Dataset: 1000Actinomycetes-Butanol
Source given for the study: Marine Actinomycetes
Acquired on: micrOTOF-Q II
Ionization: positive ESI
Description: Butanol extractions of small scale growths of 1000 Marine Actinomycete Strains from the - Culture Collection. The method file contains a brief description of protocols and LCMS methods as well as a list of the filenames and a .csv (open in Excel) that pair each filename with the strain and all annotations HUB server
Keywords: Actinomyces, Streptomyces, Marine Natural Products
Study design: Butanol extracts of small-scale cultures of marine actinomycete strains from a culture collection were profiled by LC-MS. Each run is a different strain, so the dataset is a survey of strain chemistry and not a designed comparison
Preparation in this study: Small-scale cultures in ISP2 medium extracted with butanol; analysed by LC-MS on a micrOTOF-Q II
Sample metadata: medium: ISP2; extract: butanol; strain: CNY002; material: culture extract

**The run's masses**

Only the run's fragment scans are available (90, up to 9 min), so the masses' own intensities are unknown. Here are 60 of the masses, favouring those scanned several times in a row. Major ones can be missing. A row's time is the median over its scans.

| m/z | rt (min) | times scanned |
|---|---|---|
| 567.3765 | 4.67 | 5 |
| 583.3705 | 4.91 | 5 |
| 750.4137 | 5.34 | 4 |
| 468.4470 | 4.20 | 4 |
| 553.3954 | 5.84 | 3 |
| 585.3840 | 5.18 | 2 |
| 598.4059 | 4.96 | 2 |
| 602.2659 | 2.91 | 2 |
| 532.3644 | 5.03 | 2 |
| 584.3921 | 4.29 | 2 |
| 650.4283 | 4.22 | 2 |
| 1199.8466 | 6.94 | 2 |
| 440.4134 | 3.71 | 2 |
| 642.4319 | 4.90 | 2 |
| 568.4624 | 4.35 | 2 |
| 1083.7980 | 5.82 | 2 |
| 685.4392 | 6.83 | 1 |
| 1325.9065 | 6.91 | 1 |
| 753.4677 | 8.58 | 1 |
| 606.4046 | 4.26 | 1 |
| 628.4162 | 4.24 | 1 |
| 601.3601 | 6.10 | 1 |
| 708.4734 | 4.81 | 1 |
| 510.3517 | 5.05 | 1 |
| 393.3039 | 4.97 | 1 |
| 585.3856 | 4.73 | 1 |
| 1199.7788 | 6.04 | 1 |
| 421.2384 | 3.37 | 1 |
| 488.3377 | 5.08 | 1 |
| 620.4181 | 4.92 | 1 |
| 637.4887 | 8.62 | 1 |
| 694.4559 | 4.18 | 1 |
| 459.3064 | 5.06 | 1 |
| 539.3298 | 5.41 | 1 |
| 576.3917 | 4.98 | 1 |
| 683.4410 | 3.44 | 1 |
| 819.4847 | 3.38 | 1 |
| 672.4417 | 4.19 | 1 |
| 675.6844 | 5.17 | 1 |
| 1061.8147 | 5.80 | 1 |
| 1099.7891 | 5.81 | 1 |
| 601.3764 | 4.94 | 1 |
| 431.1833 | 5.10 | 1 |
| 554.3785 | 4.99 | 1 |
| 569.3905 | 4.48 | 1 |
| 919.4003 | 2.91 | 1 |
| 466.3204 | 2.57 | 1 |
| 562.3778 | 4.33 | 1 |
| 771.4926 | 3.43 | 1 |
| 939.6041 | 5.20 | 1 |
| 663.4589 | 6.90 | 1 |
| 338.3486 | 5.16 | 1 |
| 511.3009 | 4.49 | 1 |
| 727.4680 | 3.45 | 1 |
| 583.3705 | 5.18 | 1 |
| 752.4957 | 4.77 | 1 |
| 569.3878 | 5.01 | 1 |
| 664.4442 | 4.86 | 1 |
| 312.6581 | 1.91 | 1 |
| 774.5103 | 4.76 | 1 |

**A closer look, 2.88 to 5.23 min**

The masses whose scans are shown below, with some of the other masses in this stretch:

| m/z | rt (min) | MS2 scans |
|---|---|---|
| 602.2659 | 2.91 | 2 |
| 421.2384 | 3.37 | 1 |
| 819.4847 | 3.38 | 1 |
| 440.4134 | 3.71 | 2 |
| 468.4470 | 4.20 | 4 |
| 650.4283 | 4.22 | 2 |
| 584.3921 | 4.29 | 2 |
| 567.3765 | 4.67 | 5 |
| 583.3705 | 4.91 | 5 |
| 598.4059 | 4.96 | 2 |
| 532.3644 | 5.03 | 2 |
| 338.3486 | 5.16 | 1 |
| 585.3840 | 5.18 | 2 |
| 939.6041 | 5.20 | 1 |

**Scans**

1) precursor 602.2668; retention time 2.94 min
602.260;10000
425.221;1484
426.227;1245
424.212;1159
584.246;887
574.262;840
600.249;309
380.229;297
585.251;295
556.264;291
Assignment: Likely formula C31H39NO11 ([M+H]+, ion C31H40NO11+). Confidence 0.70.
Peaks:
424.212 = C25H30NO5+
426.227 = C25H32NO5+
574.262 = C30H40NO10+ (loss of CO)
584.246 = C31H38NO10+ (loss of H2O)
602.260 = precursor

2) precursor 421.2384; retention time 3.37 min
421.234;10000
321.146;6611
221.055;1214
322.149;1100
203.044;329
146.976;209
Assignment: Tentatively Tri(butoxyethyl)phosphate, CCCCOCCOP(=O)(OCCOCCCC)OCCOCCCC (C18H39O7P, [M+Na]+). Confidence 0.68.
Possible structures for C18H39O7P [M+Na]+ (probability):
75% Tri(butoxyethyl)phosphate, CCCCOCCOP(=O)(OCCOCCCC)OCCOCCCC
25% something else
Peaks:
203.044 = C6H13NaO4P+
321.146 = C12H27NaO6P+
421.234 = precursor

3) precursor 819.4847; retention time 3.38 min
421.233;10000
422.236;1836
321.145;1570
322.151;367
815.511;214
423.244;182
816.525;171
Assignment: Appears at about the same time as scan 2, and together they fit one molecule, C18H39O7P, as [M+Na]+ there and [2M+Na]+ here. So this ion is probably C36H78NaO14P2+.

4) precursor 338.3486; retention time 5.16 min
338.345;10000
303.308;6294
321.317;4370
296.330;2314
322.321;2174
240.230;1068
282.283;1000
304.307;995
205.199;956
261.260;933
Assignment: Losses from the precursor: H2O + NH3 to 303.308, C4H8 to 282.283.

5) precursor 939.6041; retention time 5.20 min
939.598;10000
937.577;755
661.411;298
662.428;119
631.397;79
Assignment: Tentative composition C56H84NaO10+.

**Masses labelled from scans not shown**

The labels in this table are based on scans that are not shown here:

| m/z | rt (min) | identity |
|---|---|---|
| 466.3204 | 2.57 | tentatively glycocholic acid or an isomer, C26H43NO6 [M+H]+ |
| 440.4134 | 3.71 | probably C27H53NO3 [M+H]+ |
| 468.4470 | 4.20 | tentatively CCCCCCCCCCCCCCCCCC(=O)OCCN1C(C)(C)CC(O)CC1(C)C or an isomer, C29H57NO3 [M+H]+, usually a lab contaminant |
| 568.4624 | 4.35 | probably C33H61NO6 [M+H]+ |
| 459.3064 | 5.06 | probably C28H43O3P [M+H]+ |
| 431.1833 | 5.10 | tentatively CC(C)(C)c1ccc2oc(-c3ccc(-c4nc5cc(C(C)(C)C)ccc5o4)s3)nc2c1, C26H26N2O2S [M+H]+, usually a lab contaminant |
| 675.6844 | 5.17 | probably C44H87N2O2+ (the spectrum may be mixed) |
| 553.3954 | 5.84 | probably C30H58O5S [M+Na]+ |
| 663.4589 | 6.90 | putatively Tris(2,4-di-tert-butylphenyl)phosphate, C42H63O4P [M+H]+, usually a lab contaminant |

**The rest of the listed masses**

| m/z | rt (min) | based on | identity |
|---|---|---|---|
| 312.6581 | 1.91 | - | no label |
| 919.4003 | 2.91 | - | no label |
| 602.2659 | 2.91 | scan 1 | probably C31H39NO11 [M+H]+ |
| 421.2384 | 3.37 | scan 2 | tentatively Tri(butoxyethyl)phosphate, C18H39O7P [M+Na]+, usually a lab contaminant |
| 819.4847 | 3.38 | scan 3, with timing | probably [2M+Na]+ of the molecule that gives 421.2384 (tentatively Tri(butoxyethyl)phosphate), usually a lab contaminant |
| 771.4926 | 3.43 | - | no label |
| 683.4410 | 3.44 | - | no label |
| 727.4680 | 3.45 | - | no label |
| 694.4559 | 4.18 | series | probably a PEG-type polymer or detergent, in a series 44.026 Da apart in neutral mass |
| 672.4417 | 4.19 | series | probably a PEG-type polymer or detergent, in a series 44.026 Da apart in neutral mass |
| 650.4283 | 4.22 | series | probably a PEG-type polymer or detergent, in a series 44.026 Da apart in neutral mass |
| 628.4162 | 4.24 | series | probably a PEG-type polymer or detergent, in a series 44.026 Da apart in neutral mass |
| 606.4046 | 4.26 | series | probably a PEG-type polymer or detergent, in a series 44.026 Da apart in neutral mass |
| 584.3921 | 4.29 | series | probably a PEG-type polymer or detergent, in a series 44.026 Da apart in neutral mass |
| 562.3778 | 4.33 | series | probably a PEG-type polymer or detergent, in a series 44.026 Da apart in neutral mass |
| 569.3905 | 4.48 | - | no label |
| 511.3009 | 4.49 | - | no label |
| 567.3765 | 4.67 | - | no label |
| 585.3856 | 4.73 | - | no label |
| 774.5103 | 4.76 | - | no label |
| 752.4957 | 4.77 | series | probably a PEG-type polymer or detergent, in a series 44.026 Da apart in neutral mass |
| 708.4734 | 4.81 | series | probably a PEG-type polymer or detergent, in a series 44.026 Da apart in neutral mass |
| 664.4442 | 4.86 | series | probably a PEG-type polymer or detergent, in a series 44.026 Da apart in neutral mass |
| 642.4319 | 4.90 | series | probably a PEG-type polymer or detergent, in a series 44.026 Da apart in neutral mass |
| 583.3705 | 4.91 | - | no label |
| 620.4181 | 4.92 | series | probably a PEG-type polymer or detergent, in a series 44.026 Da apart in neutral mass |
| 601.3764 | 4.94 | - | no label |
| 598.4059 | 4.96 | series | probably a PEG-type polymer or detergent, in a series 44.026 Da apart in neutral mass |
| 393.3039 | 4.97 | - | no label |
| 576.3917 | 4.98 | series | probably a PEG-type polymer or detergent, in a series 44.026 Da apart in neutral mass |
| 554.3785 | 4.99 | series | probably a PEG-type polymer or detergent, in a series 44.026 Da apart in neutral mass |
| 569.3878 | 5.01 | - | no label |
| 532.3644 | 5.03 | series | probably a PEG-type polymer or detergent, in a series 44.026 Da apart in neutral mass |
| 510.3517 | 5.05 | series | probably a PEG-type polymer or detergent, in a series 44.026 Da apart in neutral mass |
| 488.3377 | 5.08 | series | probably a PEG-type polymer or detergent, in a series 44.026 Da apart in neutral mass |
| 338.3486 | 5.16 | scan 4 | no label |
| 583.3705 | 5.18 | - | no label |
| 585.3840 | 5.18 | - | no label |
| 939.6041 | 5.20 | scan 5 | tentatively C56H84NaO10+ |
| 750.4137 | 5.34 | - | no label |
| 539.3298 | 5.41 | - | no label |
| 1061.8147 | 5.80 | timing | probably [2M+H]+ of the molecule that gives 553.3954 (C30H58O5S) |
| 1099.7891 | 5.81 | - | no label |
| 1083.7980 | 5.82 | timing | probably [2M+Na]+ of the molecule that gives 553.3954 (C30H58O5S) |
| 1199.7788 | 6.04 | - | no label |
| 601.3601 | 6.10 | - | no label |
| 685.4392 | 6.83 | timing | probably [M+Na]+ of the molecule that gives 663.4589 (putatively Tris(2,4-di-tert-butylphenyl)phosphate), usually a lab contaminant |
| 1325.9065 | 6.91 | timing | probably [2M+H]+ of the molecule that gives 663.4589 (putatively Tris(2,4-di-tert-butylphenyl)phosphate), usually a lab contaminant |
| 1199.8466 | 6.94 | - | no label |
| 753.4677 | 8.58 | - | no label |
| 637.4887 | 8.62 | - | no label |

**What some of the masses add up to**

- At 3.37 min, 2 masses probably come from one molecule, tentatively Tri(butoxyethyl)phosphate (C18H39O7P), usually a lab contaminant: 421.2384 [M+Na]+ and 819.4847 [2M+Na]+.
- At 5.84 min, 3 masses probably come from one molecule, C30H58O5S: 553.3954 [M+Na]+, 1061.8147 [2M+H]+ and 1083.7980 [2M+Na]+.
- At 6.90 min, 3 masses probably come from one molecule, putatively Tris(2,4-di-tert-butylphenyl)phosphate (C42H63O4P), usually a lab contaminant: 663.4589 [M+H]+, 685.4392 [M+Na]+ and 1325.9065 [2M+H]+.